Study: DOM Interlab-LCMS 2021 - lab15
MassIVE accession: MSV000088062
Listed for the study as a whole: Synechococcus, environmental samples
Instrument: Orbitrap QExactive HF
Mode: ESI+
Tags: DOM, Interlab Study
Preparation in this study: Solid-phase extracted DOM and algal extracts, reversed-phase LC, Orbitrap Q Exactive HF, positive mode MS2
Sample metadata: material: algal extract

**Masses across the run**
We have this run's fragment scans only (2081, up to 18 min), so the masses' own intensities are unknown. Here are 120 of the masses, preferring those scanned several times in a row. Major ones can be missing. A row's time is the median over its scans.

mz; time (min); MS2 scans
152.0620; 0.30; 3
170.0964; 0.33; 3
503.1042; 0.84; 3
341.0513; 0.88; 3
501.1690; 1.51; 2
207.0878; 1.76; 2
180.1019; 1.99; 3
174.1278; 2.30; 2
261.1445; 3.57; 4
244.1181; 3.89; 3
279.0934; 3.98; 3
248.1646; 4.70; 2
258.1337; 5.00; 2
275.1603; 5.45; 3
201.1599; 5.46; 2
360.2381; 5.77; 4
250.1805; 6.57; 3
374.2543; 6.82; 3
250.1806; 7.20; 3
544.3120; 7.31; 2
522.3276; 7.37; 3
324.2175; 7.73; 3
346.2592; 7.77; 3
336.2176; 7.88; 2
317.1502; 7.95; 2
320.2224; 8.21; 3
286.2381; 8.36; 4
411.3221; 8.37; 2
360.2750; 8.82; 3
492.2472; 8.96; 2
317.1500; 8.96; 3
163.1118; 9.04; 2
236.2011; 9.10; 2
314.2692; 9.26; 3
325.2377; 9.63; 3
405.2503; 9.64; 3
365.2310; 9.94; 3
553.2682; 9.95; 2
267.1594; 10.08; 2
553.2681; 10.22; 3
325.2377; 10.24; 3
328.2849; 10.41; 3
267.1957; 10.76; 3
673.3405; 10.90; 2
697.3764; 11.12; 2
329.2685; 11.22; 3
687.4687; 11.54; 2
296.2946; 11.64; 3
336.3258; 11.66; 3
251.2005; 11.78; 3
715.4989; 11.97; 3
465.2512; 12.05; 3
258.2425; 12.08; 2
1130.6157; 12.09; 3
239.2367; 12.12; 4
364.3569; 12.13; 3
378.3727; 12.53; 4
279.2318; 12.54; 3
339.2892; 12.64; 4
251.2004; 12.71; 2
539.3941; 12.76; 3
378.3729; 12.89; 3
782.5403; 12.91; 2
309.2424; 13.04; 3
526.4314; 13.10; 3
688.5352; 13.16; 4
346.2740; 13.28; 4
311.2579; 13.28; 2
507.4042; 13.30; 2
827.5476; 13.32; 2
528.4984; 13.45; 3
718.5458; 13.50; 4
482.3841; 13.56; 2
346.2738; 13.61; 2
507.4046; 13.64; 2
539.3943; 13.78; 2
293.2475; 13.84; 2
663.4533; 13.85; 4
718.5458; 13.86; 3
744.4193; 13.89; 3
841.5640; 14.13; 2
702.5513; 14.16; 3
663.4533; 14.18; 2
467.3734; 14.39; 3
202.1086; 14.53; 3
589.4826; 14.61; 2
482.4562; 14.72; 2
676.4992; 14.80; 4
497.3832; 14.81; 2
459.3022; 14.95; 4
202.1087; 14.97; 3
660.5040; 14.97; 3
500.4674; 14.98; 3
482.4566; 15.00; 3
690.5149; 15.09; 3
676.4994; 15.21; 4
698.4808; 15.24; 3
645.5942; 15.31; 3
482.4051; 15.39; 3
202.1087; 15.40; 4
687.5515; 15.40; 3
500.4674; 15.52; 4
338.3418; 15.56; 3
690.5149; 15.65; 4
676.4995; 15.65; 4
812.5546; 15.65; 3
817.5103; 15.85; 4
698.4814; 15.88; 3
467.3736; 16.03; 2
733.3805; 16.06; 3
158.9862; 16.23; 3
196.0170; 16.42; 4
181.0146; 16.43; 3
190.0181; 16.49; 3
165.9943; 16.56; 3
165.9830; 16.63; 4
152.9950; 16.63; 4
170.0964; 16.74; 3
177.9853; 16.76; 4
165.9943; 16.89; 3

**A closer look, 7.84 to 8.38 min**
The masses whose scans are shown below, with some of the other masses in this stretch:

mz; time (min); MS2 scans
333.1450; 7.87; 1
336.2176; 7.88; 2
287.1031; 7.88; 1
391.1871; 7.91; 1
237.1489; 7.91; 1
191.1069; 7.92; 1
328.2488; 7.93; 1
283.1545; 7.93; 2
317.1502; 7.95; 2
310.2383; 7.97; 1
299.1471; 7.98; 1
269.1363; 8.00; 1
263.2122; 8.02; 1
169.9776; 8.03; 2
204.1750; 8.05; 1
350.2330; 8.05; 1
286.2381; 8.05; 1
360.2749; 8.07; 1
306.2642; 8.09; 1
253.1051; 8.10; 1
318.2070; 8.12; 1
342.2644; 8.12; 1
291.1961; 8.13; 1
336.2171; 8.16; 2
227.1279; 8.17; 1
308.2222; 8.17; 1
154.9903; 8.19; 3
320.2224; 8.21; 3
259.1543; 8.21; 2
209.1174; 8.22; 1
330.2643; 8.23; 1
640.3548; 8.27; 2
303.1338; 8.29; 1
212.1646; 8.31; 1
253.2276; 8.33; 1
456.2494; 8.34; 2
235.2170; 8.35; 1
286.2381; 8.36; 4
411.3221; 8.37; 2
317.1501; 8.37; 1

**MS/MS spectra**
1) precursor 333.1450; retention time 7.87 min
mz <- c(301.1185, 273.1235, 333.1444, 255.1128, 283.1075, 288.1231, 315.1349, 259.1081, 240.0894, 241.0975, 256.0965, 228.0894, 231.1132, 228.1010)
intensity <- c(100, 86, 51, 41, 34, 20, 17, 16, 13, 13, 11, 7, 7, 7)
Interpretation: C17H21N2O5+; most likely C17H20N2O5 as [M+H]+. No structure assigned. Confidence 0.86.
Fragment ions: 333.1444 C17H21N2O5+ (precursor); 315.1349 C17H19N2O4+ loss of H2O; 301.1185 C16H17N2O4+ loss of CH4O; 288.1231 C16H18NO4+ loss of CH3NO; 283.1075 C16H15N2O3+; 273.1235 C15H17N2O3+ loss of C2H4O2; 259.1081 C14H15N2O3+ loss of C3H6O2; 256.0965 C15H14NO3+ loss of C2H7NO2; 255.1128 C15H15N2O2+ loss of C2H6O3; 241.0975 C14H13N2O2+ loss of C3H8O3; 240.0894 C14H12N2O2+•; 231.1132 C13H15N2O2+

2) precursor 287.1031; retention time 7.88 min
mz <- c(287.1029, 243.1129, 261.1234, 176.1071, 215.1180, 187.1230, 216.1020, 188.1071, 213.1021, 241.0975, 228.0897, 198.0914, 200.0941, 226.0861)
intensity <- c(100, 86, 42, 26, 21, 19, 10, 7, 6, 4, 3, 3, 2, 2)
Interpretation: The ion is C15H15N2O4+. Confidence 0.96.
Fragment ions: 287.1029 C15H15N2O4+ (precursor); 243.1129 C14H15N2O2+ loss of CO2; 241.0975 C14H13N2O2+ loss of CH2O2; 216.1020 C13H14NO2+ loss of C2HNO2; 215.1180 C13H15N2O+ loss of C2O3; 213.1021 C13H13N2O+ loss of C2H2O3; 188.1071 C12H14NO+ loss of C3HNO3; 187.1230 C12H15N2+ loss of C3O4

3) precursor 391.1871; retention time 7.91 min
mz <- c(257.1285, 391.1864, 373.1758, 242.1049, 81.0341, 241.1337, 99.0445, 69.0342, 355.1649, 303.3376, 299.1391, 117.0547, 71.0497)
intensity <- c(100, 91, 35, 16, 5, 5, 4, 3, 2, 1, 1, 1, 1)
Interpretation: C20H27N2O6+; most likely C20H26N2O6 as [M+H]+. No structure assigned. Confidence 0.77.
Fragment ions: 391.1864 C20H27N2O6+ (precursor); 373.1758 C20H25N2O5+ loss of H2O; 257.1285 C15H17N2O2+; 242.1049 C14H14N2O2+•; 241.1337 C15H17N2O+; 81.0341 C5H5O+

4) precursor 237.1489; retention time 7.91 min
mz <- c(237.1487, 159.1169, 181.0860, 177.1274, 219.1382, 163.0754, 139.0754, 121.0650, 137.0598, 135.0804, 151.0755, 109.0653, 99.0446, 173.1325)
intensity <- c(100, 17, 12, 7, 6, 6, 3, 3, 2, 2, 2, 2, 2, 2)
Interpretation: The ion is C14H21O3+. Confidence 1.00.
Fragment ions: 237.1487 C14H21O3+ (precursor); 219.1382 C14H19O2+ loss of H2O; 181.0860 C10H13O3+ loss of C4H8; 177.1274 C12H17O+ loss of C2H4O2; 173.1325 C13H17+ loss of CH2O2 + H2O; 163.0754 C10H11O2+ loss of C4H10O; 159.1169 C12H15+ loss of C2H6O3; 151.0755 C9H11O2+ loss of C5H10O; 139.0754 C8H11O2+ loss of C6H10O; 137.0598 C8H9O2+; 135.0804 C9H11O+; 121.0650 C8H9O+; 109.0653 C7H9O+; 99.0446 C5H7O2+

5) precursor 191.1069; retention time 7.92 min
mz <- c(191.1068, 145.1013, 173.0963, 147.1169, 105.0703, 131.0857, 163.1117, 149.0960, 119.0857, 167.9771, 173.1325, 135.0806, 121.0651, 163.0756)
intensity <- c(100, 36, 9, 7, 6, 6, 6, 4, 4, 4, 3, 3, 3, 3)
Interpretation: The ion is C12H15O2+. Confidence 1.00.
Fragment ions: 191.1068 C12H15O2+ (precursor); 173.0963 C12H13O+ loss of H2O; 163.1117 C11H15O+ loss of CO; 163.0756 C10H11O2+ loss of C2H4; 149.0960 C10H13O+ loss of C2H2O; 147.1169 C11H15+ loss of CO2; 145.1013 C11H13+ loss of CH2O2; 135.0806 C9H11O+ loss of C3H4O; 131.0857 C10H11+ loss of C2H4O2; 121.0651 C8H9O+ loss of C4H6O; 119.0857 C9H11+ loss of C3H4O2; 105.0703 C8H9+ loss of C4H6O2

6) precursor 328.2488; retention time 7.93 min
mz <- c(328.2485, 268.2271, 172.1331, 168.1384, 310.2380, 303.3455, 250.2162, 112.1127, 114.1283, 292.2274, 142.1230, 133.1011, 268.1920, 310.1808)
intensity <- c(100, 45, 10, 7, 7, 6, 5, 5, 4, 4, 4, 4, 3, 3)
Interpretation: Best ion formula, uncertain: C18H34NO4+. Confidence 0.87.
Fragment ions: 328.2485 C18H34NO4+ (precursor); 310.2380 C18H32NO3+ loss of H2O; 292.2274 C18H30NO2+ loss of 2 H2O; 268.2271 C16H30NO2+ loss of C2H4O2; 268.1920 C15H26NO3+ loss of C3H8O; 250.2162 C16H28NO+ loss of C2H6O3; 172.1331 C9H18NO2+; 168.1384 C10H18NO+; 142.1230 C8H16NO+; 133.1011 C10H13+; 114.1283 C7H16N+; 112.1127 C7H14N+

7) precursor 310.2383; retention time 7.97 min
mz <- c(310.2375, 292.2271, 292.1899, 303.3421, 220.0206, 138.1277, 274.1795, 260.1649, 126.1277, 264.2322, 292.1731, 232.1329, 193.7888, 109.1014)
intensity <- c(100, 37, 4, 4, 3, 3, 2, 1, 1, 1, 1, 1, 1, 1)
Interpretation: Formula candidates: C18H32NO3+ 0.96. The first would be C18H31NO3 as [M+H]+. If C18H32NO3+: fragment formulas: 292.2271 C18H30NO2+, 138.1277 C9H16N+.

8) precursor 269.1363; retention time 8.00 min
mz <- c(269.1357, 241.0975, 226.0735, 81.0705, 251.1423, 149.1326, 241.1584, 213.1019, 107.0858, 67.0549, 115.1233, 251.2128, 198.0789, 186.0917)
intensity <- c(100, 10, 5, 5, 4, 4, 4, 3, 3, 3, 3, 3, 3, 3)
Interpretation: Small ions: 115.1233 C6H15N2+, 107.0858 C8H11+, 81.0705 C6H9+, 67.0549 C5H7+.

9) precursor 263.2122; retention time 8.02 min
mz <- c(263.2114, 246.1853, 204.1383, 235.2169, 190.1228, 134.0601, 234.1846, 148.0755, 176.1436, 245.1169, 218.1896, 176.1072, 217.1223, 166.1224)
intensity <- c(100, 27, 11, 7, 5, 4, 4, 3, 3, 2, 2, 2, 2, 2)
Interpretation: The ion is C16H27N2O+. Confidence 0.94.
Fragment ions: 263.2114 C16H27N2O+ (precursor); 246.1853 C16H24NO+ loss of NH3; 235.2169 C15H27N2+ loss of CO; 204.1383 C13H18NO+ loss of C3H9N; 190.1228 C12H16NO+ loss of C4H11N; 176.1436 C12H18N+ loss of C4H9NO; 176.1072 C11H14NO+ loss of C5H13N; 166.1224 C10H16NO+ loss of C6H11N; 148.0755 C9H10NO+; 134.0601 C8H8NO+

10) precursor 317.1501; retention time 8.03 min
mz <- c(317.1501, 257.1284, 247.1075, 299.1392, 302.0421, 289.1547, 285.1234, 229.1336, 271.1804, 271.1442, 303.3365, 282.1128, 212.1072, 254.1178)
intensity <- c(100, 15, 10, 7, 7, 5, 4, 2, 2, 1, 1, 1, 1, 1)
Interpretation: C17H21N2O4+; most likely C17H20N2O4 as [M+H]+. No structure assigned. Confidence 0.91.
Fragment ions: 317.1501 C17H21N2O4+ (precursor); 299.1392 C17H19N2O3+ loss of H2O; 289.1547 C16H21N2O3+ loss of CO; 285.1234 C16H17N2O3+ loss of CH4O; 282.1128 C17H16NO3+ loss of H2O + NH3; 271.1442 C16H19N2O2+ loss of CH2O2; 257.1284 C15H17N2O2+ loss of C2H4O2; 254.1178 C16H16NO2+ loss of CH5NO2; 247.1075 C13H15N2O3+ loss of C4H6O; 229.1336 C14H17N2O+ loss of C3H4O3; 212.1072 C14H14NO+

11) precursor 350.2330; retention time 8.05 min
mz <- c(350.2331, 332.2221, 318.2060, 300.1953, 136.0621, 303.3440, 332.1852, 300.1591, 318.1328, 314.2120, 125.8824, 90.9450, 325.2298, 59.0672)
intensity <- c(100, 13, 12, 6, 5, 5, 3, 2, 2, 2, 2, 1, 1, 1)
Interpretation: Mass differences fit H2O to 332.2221, 2 H2O to 314.2120. Small ions: 136.0621 C5H6N5+.

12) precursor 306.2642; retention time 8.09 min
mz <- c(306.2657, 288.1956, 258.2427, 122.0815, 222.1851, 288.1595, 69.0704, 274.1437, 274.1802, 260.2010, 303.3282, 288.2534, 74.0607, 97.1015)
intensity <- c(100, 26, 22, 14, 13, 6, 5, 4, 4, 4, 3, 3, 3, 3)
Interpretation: Best ion formula, uncertain: C16H36NO4+. Confidence 0.58.
Fragment ions: 306.2657 C16H36NO4+ (precursor); 288.2534 C16H34NO3+ loss of H2O; 258.2427 C15H32NO2+ loss of CH4O2; 222.1851 C14H24NO+; 122.0815 C4H12NO3+; 97.1015 C7H13+; 74.0607 C3H8NO+; 69.0704 C5H9+
Ranked candidates for C16H35NO4 [M+H]+: 2-hydroxy-N,N-bis(2-hydroxyethyl)dodecan-1-amine oxide, CCCCCCCCCCC(O)C[N+]([O-])(CCO)CCO, p=0.20; none of these, p=0.80

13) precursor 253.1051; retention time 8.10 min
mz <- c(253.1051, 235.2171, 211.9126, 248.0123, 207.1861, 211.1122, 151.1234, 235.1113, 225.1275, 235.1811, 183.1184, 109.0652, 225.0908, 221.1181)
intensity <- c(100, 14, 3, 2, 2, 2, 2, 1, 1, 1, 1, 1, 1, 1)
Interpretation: Small ions: 109.0652 C7H9O+.

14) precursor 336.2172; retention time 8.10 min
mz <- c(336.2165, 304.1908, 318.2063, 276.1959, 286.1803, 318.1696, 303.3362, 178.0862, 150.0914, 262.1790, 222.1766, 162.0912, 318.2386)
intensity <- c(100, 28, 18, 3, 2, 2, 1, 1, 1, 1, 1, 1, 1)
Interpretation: C19H30NO4+; most likely C19H29NO4 as [M+H]+. No structure assigned. Confidence 0.93.
Fragment ions: 336.2165 C19H30NO4+ (precursor); 318.2063 C19H28NO3+ loss of H2O; 304.1908 C18H26NO3+ loss of CH4O; 286.1803 C18H24NO2+; 276.1959 C17H26NO2+ loss of C2H4O2
Ranked candidates for C19H29NO4 [M+H]+: methyl 7-[5-(3-oxooct-1-enyl)-1,3-oxazol-4-yl]heptanoate, CCCCCC(=O)C=Cc1ocnc1CCCCCCC(=O)OC, p=0.05; 4-[(11-methoxy-11-oxoundecyl)amino]benzoic acid, COC(=O)CCCCCCCCCCNc1ccc(C(=O)O)cc1, p=0.04; COC(=O)c1ccc(CCCCCCCCCCCC(=O)O)cn1 (in silico), p=0.04; COC1CCC2CC3N(C)CCC45C(OC1C24)C(=O)CC(C)C35O, p=0.04; none of these, p=0.83

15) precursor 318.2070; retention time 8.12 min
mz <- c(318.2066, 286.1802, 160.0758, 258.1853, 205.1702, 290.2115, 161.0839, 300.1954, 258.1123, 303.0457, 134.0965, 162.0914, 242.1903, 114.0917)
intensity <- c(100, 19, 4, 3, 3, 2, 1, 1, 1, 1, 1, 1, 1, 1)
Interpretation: The ion is C19H28NO3+. Confidence 1.00.
Fragment ions: 318.2066 C19H28NO3+ (precursor); 290.2115 C18H28NO2+ loss of CO; 286.1802 C18H24NO2+ loss of CH4O; 258.1853 C17H24NO+ loss of C2H4O2; 242.1903 C17H24N+ loss of C2H4O3; 162.0914 C10H12NO+; 160.0758 C10H10NO+; 134.0965 C9H12N+

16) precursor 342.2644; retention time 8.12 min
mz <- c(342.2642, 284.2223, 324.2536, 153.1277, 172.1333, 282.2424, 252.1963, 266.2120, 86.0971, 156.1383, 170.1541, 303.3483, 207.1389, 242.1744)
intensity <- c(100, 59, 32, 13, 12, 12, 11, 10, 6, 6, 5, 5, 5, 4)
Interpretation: The ion is C19H36NO4+. Confidence 0.99.
Fragment ions: 342.2642 C19H36NO4+ (precursor); 324.2536 C19H34NO3+ loss of H2O; 284.2223 C16H30NO3+ loss of C3H6O; 266.2120 C16H28NO2+ loss of C3H8O2; 252.1963 C15H26NO2+ loss of C4H10O2; 172.1333 C9H18NO2+; 170.1541 C10H20NO+; 156.1383 C9H18NO+; 153.1277 C10H17O+; 86.0971 C5H12N+

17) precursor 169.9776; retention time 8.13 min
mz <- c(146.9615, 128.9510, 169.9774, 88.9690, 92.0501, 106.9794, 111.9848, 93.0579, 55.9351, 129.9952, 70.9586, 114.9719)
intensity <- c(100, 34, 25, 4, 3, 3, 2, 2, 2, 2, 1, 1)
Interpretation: Likely inorganic or metal-containing ion. Confidence 0.80.

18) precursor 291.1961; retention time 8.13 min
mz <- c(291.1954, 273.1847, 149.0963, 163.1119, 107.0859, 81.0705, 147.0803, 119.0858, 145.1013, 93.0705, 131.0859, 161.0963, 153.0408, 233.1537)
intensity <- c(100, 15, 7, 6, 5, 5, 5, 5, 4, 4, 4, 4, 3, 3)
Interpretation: The ion is C18H27O3+. Confidence 0.98.
Fragment ions: 291.1954 C18H27O3+ (precursor); 273.1847 C18H25O2+ loss of H2O; 233.1537 C15H21O2+ loss of C3H6O; 163.1119 C11H15O+; 161.0963 C11H13O+; 149.0963 C10H13O+; 147.0803 C10H11O+; 145.1013 C11H13+; 131.0859 C10H11+; 119.0858 C9H11+; 107.0859 C8H11+; 93.0705 C7H9+; 81.0705 C6H9+

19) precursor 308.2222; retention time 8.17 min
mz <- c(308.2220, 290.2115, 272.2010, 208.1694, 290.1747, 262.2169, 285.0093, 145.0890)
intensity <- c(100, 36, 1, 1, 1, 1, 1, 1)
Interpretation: C18H30NO3+; most likely C18H29NO3 as [M+H]+. No structure assigned. Confidence 0.89.
Fragment ions: 308.2220 C18H30NO3+ (precursor); 290.2115 C18H28NO2+ loss of H2O
Ranked candidates for C18H29NO3 [M+H]+: O=C(O)CC1(CN2CC3(CCCCC3)CC2=O)CCCCC1, p=0.42; 1-hydroxy-12-(5-hydroxy-6-methylpyridin-2-yl)dodecan-6-one, Cc1nc(CCCCCCC(=O)CCCCCO)ccc1O, p=0.07; none of these, p=0.51

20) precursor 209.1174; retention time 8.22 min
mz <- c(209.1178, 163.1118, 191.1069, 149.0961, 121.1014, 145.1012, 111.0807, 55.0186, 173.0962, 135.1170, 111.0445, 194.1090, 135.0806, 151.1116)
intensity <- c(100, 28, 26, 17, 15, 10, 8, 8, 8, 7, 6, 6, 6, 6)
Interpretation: The ion is C12H17O3+. Confidence 1.00.
Fragment ions: 209.1178 C12H17O3+ (precursor); 191.1069 C12H15O2+ loss of H2O; 173.0962 C12H13O+ loss of 2 H2O; 163.1118 C11H15O+ loss of CH2O2; 151.1116 C10H15O+ loss of C2H2O2; 149.0961 C10H13O+ loss of C2H4O2; 145.1012 C11H13+ loss of CH2O2 + H2O; 135.1170 C10H15+ loss of C2H2O3; 135.0806 C9H11O+ loss of C3H6O2; 121.1014 C9H13+ loss of C3H4O3; 111.0807 C7H11O+ loss of C5H6O2; 111.0445 C6H7O2+ loss of C6H10O; 55.0186 C3H3O+

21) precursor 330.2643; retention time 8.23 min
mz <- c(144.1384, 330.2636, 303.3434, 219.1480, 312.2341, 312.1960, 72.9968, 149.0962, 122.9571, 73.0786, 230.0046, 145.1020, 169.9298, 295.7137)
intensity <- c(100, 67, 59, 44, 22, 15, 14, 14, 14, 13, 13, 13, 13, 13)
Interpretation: The ion is C18H36NO4+.

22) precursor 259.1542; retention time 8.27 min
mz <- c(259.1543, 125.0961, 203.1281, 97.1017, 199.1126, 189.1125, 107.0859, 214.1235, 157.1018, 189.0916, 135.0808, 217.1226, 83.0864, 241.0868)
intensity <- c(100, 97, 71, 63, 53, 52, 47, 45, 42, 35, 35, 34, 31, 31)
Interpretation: C13H23O5+; most likely C13H22O5 as [M+H]+. No structure assigned. A better scan would help confirm this. Confidence 0.79.
Fragment ions: 259.1543 C13H23O5+ (precursor); 203.1281 C10H19O4+ loss of C3H4O; 189.1125 C9H17O4+ loss of C4H6O; 189.0916 C12H13O2+; 157.1018 C12H13+; 135.0808 C9H11O+; 125.0961 C8H13O+; 107.0859 C8H11+; 97.1017 C7H13+; 83.0864 C6H11+
Ranked candidates for C13H22O5 [M+H]+: COC(=O)CCCCCCCC(=O)OCC1CO1 (in silico), p=0.04; 9-[(3-methyloxiran-2-yl)methoxy]-9-oxononanoic acid, CC1OC1COC(=O)CCCCCCCC(=O)O, p=0.04; 10-(oxiran-2-ylmethoxy)-10-oxodecanoic acid, O=C(O)CCCCCCCCC(=O)OCC1CO1, p=0.03; none of these, p=0.89

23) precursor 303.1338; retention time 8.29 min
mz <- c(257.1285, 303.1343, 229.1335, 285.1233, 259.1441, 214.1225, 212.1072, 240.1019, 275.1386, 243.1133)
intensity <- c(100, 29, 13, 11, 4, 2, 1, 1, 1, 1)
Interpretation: C16H19N2O4+; most likely C16H18N2O4 as [M+H]+. No structure assigned. Confidence 0.93.
Fragment ions: 303.1343 C16H19N2O4+ (precursor); 285.1233 C16H17N2O3+ loss of H2O; 259.1441 C15H19N2O2+ loss of CO2; 257.1285 C15H17N2O2+ loss of CH2O2; 229.1335 C14H17N2O+ loss of C2H2O3
Ranked candidates for C16H18N2O4 [M+H]+: C=CC1=C(C)C(=CC2=C(C)C(CCC(=O)O)C(=O)N2)NC1=O, p=0.10; CCC1=C(C)C(=O)NC1=CC1=NC(=O)C(CCC(=O)O)=C1C (in silico), p=0.07; none of these, p=0.83

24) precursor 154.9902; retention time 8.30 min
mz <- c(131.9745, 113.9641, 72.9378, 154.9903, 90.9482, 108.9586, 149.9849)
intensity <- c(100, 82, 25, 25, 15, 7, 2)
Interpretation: Likely inorganic or metal-containing ion. Confidence 0.80.

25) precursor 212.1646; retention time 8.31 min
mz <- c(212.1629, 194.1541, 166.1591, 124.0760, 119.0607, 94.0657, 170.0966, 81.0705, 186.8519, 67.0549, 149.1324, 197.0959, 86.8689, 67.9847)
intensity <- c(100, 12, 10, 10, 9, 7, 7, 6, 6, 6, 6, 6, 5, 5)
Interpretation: The ion is C12H22NO2+. Confidence 0.97.
Fragment ions: 212.1629 C12H22NO2+ (precursor); 194.1541 C12H20NO+ loss of H2O; 166.1591 C11H20N+ loss of CH2O2; 149.1324 C11H17+ loss of CH5NO2; 124.0760 C7H10NO+ loss of C5H12O; 94.0657 C6H8N+; 81.0705 C6H9+; 67.0549 C5H7+

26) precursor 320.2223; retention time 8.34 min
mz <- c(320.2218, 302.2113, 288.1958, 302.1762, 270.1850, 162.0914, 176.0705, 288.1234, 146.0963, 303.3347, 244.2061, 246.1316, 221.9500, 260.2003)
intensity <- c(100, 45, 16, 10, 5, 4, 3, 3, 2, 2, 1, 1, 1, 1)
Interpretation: C19H30NO3+; most likely C19H29NO3 as [M+H]+. No structure assigned. Confidence 0.75.
Fragment ions: 320.2218 C19H30NO3+ (precursor); 302.2113 C19H28NO2+ loss of H2O; 288.1958 C18H26NO2+ loss of CH4O; 270.1850 C18H24NO+; 176.0705 C10H10NO2+; 162.0914 C10H12NO+

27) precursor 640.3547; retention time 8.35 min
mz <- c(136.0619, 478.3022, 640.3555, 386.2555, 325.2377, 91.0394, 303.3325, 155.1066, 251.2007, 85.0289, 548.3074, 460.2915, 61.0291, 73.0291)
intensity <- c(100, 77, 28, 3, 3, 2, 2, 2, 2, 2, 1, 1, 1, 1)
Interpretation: Best ion formula, uncertain: C30H50N5O10+. Confidence 0.51.
Fragment ions: 640.3555 C30H50N5O10+ (precursor); 136.0619 C5H6N5+

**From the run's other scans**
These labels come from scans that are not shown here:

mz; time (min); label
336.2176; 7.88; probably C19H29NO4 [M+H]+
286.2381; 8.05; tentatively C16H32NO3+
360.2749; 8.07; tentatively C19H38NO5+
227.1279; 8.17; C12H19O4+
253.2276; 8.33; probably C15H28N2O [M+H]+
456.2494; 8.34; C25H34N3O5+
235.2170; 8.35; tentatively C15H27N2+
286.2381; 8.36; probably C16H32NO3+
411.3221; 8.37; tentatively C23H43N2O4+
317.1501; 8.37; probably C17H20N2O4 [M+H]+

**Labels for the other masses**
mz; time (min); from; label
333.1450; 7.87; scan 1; probably C17H20N2O5 [M+H]+
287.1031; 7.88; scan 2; C15H15N2O4+
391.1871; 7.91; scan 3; probably C20H26N2O6 [M+H]+
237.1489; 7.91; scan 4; C14H21O3+
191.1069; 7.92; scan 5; C12H15O2+
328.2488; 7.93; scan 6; tentatively C18H34NO4+
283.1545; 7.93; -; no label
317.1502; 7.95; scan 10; probably C17H20N2O4 [M+H]+
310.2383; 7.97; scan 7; no label
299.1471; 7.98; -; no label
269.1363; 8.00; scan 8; no label
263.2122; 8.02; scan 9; C16H27N2O+
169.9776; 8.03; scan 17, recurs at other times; probably an inorganic or metal-containing ion (perhaps background, or a peak's tail)
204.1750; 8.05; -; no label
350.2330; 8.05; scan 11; no label
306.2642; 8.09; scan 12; tentatively C16H36NO4+
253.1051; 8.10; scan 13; no label
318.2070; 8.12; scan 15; C19H28NO3+
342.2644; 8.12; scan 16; C19H36NO4+
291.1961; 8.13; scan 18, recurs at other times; C18H27O3+ (perhaps background, or a peak's tail)
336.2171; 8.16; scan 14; probably C19H29NO4 [M+H]+
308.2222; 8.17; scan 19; probably C18H29NO3 [M+H]+
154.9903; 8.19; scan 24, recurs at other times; probably an inorganic or metal-containing ion (perhaps background, or a peak's tail)
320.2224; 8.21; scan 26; probably C19H29NO3 [M+H]+
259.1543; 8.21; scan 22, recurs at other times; probably C13H22O5 [M+H]+ (perhaps background, or a peak's tail)
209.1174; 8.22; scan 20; C12H17O3+
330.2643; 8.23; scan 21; probably C18H36NO4+
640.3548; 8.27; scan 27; tentatively C30H50N5O10+
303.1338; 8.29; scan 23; probably C16H18N2O4 [M+H]+
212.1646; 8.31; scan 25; C12H22NO2+